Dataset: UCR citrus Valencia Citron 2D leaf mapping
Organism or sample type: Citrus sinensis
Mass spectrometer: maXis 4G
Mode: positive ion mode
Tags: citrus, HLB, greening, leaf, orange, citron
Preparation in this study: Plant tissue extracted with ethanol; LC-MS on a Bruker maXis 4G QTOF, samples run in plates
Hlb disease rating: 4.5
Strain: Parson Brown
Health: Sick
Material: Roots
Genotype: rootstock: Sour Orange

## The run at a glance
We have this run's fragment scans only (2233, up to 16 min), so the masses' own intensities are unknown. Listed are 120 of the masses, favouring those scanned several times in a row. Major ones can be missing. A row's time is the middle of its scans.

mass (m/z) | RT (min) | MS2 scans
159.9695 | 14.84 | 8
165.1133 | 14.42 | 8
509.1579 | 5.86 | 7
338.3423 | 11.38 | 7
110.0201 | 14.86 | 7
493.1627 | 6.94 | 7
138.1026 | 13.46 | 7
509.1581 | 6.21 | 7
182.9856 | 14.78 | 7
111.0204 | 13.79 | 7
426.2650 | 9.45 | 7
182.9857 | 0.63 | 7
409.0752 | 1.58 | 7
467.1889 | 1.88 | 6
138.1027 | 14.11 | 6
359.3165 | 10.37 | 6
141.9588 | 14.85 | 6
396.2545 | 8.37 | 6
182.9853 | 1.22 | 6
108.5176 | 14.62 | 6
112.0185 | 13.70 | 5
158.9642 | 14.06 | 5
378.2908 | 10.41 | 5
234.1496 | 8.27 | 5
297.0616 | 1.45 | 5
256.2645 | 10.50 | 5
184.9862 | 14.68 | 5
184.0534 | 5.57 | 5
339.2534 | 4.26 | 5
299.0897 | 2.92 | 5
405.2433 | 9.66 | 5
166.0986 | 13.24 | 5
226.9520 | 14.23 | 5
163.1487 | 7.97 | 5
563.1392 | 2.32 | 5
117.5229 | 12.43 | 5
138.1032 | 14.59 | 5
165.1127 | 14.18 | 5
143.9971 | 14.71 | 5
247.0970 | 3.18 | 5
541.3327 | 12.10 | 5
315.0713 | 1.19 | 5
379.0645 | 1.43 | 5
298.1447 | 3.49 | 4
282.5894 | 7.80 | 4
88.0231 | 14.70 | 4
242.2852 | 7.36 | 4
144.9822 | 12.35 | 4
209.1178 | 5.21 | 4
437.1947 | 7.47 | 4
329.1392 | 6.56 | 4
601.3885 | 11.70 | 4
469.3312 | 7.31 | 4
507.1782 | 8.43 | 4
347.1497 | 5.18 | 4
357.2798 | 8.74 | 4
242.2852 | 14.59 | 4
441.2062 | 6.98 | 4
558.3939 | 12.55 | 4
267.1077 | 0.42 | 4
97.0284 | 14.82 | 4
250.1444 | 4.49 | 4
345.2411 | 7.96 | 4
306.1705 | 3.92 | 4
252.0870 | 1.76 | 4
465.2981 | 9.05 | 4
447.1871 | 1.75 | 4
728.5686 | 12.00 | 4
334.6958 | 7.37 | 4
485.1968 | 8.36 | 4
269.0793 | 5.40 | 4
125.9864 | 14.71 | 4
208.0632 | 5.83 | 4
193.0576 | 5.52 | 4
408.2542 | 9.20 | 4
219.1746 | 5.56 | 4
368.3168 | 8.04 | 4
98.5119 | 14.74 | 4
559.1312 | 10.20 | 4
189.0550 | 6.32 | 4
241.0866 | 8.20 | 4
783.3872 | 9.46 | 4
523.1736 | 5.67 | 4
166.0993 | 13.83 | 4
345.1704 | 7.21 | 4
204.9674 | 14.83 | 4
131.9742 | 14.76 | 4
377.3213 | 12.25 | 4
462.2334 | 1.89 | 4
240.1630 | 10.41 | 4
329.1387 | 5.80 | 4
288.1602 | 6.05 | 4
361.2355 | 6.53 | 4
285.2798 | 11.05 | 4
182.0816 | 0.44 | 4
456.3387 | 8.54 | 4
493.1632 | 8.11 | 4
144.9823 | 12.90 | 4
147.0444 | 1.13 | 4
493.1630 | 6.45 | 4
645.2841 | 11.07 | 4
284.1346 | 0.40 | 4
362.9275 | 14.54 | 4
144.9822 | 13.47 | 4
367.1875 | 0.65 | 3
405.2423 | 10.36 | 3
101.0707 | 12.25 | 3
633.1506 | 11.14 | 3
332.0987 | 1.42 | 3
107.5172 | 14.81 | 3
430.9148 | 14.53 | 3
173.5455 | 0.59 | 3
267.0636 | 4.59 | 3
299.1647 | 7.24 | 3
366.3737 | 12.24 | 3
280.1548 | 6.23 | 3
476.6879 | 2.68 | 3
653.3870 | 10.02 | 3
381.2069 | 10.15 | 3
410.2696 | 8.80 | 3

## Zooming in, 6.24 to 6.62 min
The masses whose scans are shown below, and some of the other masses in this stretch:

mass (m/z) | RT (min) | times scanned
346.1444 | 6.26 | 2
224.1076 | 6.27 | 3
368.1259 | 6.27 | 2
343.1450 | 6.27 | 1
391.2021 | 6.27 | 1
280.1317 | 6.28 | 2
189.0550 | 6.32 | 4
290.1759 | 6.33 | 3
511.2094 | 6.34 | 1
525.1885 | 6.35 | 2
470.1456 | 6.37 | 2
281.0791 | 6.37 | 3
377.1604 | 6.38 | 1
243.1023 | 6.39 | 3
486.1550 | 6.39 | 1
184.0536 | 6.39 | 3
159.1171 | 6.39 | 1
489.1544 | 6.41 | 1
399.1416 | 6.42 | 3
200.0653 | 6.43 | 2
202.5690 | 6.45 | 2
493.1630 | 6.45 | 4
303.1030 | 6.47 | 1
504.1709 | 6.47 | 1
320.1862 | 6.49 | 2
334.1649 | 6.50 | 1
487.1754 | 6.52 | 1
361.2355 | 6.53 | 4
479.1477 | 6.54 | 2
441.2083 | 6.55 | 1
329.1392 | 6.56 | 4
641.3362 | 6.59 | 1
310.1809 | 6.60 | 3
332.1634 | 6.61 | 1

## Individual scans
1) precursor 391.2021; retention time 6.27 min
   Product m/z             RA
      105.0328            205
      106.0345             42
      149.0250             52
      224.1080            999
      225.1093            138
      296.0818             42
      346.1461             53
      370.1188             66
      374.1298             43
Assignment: Formula candidates: C24H27N2O3+ 0.37.

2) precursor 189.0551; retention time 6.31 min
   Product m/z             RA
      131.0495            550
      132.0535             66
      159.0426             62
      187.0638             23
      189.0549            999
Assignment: C11H9O3+; most likely C11H8O3 as [M+H]+. No structure assigned. This scan alone may not settle the call.
Peak formulas, by exact mass:
  131.0495 = C9H7O+ loss of C2H2O2
  189.0549 = C11H9O3+ (precursor)

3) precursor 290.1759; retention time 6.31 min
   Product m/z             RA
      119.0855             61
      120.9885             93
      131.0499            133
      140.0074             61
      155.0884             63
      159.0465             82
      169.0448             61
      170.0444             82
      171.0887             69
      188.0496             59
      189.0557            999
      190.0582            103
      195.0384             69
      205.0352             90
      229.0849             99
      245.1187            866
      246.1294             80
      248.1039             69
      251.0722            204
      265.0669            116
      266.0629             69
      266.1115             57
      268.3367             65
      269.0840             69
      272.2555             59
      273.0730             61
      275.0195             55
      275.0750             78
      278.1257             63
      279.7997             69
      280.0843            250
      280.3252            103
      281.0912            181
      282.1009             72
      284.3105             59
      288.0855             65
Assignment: Best ion formula, uncertain: C17H24NO3+.
Peak formulas, by exact mass:
  119.0855 = C9H11+
  131.0499 = C9H7O+
  189.0557 = C11H9O3+
  245.1187 = C15H17O3+ loss of C2H7N

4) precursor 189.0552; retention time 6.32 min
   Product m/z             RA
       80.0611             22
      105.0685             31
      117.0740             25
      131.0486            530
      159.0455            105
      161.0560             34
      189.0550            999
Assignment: C11H9O3+; most likely C11H8O3 as [M+H]+. No structure assigned. This scan alone may not settle the call.
Peak formulas, by exact mass:
  131.0486 = C9H7O+ loss of C2H2O2
  159.0455 = C10H7O2+ loss of CH2O
  189.0550 = C11H9O3+ (precursor)

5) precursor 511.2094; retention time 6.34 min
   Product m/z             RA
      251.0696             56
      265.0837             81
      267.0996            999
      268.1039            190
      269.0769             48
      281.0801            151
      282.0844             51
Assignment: Composition C30H32NaO6+; not identified further.
Peak formulas, by exact mass:
  265.0837 = C15H14NaO3+
  267.0996 = C15H16NaO3+
  269.0769 = C14H14NaO4+

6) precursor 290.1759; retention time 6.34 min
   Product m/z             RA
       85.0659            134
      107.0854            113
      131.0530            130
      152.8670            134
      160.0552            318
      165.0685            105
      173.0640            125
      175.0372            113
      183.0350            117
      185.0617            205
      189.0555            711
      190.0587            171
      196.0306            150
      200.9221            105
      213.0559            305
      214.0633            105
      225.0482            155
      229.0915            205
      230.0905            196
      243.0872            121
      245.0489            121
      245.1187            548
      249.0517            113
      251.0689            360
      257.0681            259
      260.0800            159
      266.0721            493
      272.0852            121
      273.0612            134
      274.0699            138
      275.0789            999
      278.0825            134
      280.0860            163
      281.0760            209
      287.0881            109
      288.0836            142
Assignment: Best ion formula, uncertain: C17H24NO3+. This scan alone may not settle the call. Some main peaks are unassigned, so the spectrum may be mixed.

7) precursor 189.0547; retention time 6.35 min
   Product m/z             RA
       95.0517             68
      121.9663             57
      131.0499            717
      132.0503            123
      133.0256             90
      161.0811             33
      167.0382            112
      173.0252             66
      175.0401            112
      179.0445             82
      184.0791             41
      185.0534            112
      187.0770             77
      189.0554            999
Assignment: C11H9O3+; most likely C11H8O3 as [M+H]+. No structure assigned.
Peak formulas, by exact mass:
  131.0499 = C9H7O+ loss of C2H2O2
  175.0401 = C10H7O3+ loss of CH2
  189.0554 = C11H9O3+ (precursor)

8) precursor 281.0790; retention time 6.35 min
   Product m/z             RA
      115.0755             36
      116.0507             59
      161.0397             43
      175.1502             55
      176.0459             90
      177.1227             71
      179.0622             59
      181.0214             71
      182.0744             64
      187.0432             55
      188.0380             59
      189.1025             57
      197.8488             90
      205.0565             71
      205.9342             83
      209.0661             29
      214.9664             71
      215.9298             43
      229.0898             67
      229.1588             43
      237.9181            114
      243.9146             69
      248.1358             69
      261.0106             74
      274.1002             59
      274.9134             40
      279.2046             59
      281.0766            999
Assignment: Composition C15H14NaO4+; not identified further. This ion alone may not settle the call.

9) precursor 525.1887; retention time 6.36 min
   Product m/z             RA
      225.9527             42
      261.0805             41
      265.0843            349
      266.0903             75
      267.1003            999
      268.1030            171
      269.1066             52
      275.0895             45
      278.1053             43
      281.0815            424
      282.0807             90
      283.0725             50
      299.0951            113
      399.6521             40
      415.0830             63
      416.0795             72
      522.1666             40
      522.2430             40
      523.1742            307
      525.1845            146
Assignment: Best ion formula, uncertain: C30H30NaO7+.
Peak formulas, by exact mass:
  275.0895 = C13H16NaO5+
  283.0725 = C18H12NaO2+
  299.0951 = C17H15O5+
  525.1845 = C30H30NaO7+ (precursor)

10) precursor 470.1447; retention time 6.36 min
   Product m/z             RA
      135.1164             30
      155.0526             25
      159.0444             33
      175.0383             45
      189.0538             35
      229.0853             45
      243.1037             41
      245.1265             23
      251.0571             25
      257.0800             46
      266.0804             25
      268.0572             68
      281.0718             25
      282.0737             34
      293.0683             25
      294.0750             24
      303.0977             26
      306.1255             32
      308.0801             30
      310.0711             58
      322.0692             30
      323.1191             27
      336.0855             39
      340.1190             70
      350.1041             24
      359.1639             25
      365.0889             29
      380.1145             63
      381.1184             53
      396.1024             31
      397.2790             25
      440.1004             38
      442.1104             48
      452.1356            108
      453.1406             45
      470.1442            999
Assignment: Mass differences fit H2O to 452.1356. Formula candidates: C22H25NNaO9+ 0.13.

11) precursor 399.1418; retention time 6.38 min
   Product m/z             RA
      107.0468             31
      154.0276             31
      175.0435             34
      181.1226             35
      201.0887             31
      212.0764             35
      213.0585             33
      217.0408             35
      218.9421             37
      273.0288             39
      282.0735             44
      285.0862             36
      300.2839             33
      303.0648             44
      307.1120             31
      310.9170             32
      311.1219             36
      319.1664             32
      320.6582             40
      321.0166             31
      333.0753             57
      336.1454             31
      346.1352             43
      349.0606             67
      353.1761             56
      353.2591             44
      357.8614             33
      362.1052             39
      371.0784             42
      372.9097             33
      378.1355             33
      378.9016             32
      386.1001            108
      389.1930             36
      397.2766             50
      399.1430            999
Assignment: Best ion formula, uncertain: C20H24NaO7+. This scan alone may not settle the call.

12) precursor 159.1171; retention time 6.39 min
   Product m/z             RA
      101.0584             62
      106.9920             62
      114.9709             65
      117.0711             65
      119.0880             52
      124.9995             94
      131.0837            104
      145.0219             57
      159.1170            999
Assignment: Best ion formula, uncertain: C12H15+. The call may need more than this one scan.

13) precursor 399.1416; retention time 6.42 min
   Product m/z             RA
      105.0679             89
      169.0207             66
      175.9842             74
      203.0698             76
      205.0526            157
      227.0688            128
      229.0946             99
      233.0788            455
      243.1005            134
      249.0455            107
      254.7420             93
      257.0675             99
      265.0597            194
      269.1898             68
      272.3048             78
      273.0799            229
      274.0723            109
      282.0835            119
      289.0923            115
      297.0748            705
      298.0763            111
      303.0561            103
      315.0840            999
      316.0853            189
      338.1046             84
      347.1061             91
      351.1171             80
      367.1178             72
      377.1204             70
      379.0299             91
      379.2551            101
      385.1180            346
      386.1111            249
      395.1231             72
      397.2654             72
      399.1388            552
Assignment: C20H24NaO7+; most likely C20H24O7 as [M+Na]+. No structure assigned. This scan alone may not settle the call.
Peak formulas, by exact mass:
  233.0788 = C11H14NaO4+
  257.0675 = C11H13O7+
  315.0840 = C15H16NaO6+ loss of C5H8O
  367.1178 = C19H20NaO6+ loss of CH4O
  399.1388 = C20H24NaO7+ (precursor)

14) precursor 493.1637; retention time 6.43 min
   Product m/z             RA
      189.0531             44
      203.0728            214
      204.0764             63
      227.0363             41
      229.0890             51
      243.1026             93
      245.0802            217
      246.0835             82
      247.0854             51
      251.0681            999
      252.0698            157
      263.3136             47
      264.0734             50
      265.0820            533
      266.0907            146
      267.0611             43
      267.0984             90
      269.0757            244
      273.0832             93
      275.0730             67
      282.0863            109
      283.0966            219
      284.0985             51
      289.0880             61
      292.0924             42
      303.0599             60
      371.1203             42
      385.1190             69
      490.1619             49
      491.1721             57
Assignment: C29H26NaO6+; most likely C29H26O6 as [M+Na]+. No structure assigned. This scan alone may not settle the call.
Peak formulas, by exact mass:
  189.0531 = C9H10NaO3+
  203.0728 = C12H11O3+
  227.0363 = C13H7O4+
  243.1026 = C15H15O3+
  251.0681 = C14H12NaO3+
  265.0820 = C15H14NaO3+
  267.0611 = C14H12NaO4+
  267.0984 = C15H16NaO3+
  275.0730 = C18H11O3+
  289.0880 = C19H13O3+
  385.1190 = C26H18NaO2+

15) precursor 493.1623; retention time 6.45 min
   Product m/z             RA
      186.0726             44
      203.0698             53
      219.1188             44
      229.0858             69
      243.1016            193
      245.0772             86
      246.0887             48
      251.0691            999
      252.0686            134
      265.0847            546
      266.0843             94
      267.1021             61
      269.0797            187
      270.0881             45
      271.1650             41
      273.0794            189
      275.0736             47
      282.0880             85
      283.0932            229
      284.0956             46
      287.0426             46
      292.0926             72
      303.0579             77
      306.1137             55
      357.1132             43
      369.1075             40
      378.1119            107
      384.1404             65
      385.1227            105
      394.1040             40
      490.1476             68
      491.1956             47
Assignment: C29H26NaO6+; most likely C29H26O6 as [M+Na]+. No structure assigned. This scan alone may not settle the call.
Peak formulas, by exact mass:
  219.1188 = C17H15+
  245.0772 = C12H14NaO4+
  275.0736 = C18H11O3+
  283.0932 = C15H16NaO4+
  369.1075 = C22H18NaO4+

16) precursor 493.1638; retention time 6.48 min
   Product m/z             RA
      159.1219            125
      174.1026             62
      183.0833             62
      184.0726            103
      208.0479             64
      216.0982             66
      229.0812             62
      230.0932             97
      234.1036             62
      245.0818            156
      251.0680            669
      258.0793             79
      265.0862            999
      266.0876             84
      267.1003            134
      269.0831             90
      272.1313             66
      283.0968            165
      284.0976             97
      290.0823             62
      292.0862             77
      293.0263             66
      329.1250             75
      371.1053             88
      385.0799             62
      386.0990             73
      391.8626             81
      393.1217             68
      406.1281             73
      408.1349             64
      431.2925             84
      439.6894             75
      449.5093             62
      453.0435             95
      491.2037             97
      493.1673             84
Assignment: C29H26NaO6+; most likely C29H26O6 as [M+Na]+. No structure assigned. This scan alone may not settle the call.
Peak formulas, by exact mass:
  245.0818 = C14H13O4+
  251.0680 = C14H12NaO3+
  269.0831 = C16H13O4+
  493.1673 = C29H26NaO6+ (precursor)

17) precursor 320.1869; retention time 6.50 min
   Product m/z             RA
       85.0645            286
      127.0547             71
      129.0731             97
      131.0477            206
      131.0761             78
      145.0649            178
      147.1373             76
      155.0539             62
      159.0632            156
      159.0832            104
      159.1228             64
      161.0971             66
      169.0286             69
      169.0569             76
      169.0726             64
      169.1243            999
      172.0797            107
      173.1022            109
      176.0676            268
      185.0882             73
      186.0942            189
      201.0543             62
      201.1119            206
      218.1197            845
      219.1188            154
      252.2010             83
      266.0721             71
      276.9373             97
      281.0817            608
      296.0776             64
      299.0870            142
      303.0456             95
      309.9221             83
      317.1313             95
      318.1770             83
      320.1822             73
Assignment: C18H26NO4+; most likely C18H25NO4 as [M+H]+. No structure assigned. This scan alone may not settle the call.
Peak formulas, by exact mass:
  85.0645 = C5H9O+
  127.0547 = C10H7+
  145.0649 = C10H9O+
  147.1373 = C8H19O2+
  161.0971 = C11H13O+
  169.1243 = C10H17O2+
  201.1119 = C10H17O4+
  218.1197 = C13H16NO2+
  219.1188 = C17H15+
Candidates for C18H25NO4 [M+H]+, with the chance of each:
  0.11 Coronatine, CCC1C=C(C(=O)NC2(C(=O)O)CC2CC)C2CCC(=O)C2C1
  0.89 something else

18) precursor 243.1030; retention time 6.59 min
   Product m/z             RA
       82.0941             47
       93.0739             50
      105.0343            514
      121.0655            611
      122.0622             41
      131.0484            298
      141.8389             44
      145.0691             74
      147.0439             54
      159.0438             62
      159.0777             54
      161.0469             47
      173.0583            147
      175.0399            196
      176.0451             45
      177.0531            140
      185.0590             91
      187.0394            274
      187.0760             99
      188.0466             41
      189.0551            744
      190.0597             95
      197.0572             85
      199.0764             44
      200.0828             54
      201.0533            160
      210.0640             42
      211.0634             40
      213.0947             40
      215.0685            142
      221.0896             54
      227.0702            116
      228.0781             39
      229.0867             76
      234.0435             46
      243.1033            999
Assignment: Best ion formula, uncertain: C15H15O3+.
Peak formulas, by exact mass:
  105.0343 = C7H5O+
  121.0655 = C8H9O+
  131.0484 = C9H7O+
  147.0439 = C9H7O2+ loss of C6H8O
  159.0438 = C10H7O2+ loss of C5H8O
  175.0399 = C10H7O3+ loss of C5H8
  185.0590 = C12H9O2+ loss of C3H6O
  187.0394 = C11H7O3+ loss of C4H8
  187.0760 = C12H11O2+ loss of C3H4O
  189.0551 = C11H9O3+ loss of C4H6
  199.0764 = C13H11O2+ loss of C2H4O
  227.0702 = C14H11O3+ loss of CH4
  229.0867 = C14H13O3+ loss of CH2
  243.1033 = C15H15O3+ (precursor)

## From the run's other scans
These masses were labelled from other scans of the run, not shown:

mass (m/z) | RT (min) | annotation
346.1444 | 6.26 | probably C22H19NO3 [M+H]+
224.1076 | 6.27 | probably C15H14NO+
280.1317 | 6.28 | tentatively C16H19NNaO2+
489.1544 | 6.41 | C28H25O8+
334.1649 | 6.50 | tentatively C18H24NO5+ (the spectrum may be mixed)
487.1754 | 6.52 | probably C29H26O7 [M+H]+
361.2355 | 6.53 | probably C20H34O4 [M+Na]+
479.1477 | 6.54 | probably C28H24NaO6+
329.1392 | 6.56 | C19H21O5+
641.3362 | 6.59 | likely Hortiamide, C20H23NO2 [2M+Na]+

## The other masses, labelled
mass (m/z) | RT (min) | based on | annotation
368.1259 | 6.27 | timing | probably [M+Na]+ of the molecule that gives 346.1444 (C22H19NO3)
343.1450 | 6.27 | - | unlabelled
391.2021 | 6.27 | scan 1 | unlabelled
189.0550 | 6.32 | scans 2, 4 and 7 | probably C11H8O3 [M+H]+
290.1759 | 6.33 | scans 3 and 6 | tentatively C17H24NO3+
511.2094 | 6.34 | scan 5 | C30H32NaO6+
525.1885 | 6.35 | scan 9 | tentatively C30H30NaO7+
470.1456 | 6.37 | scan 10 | unlabelled
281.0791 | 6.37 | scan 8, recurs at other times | probably C15H14NaO4+ (perhaps background, or a peak's tail)
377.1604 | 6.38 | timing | probably [M+H]+ of the molecule that gives 399.1416 (C20H24O7)
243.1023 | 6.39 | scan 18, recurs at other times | tentatively C15H15O3+ (perhaps background, or a peak's tail)
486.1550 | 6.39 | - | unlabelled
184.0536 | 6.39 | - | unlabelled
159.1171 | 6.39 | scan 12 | tentatively C12H15+
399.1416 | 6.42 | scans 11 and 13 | probably C20H24O7 [M+Na]+
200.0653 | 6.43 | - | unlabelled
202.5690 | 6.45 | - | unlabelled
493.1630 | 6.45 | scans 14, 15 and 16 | probably C29H26O6 [M+Na]+
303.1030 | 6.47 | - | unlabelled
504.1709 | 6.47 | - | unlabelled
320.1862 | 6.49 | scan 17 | probably C18H25NO4 [M+H]+
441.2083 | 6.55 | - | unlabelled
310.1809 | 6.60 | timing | probably [M+H]+ of the molecule that gives 641.3362 (likely Hortiamide)
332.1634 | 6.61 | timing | probably [M+Na]+ of the molecule that gives 641.3362 (likely Hortiamide)

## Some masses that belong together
- At 6.26 min, 2 masses probably come from one molecule, C22H19NO3: 346.1444 [M+H]+ and 368.1259 [M+Na]+.
- At 6.42 min, 2 masses probably come from one molecule, C20H24O7: 399.1416 [M+Na]+ and 377.1604 [M+H]+.
- At 6.59 min, 3 masses probably come from one molecule, likely Hortiamide (C20H23NO2): 641.3362 [2M+Na]+, 310.1809 [M+H]+ and 332.1634 [M+Na]+.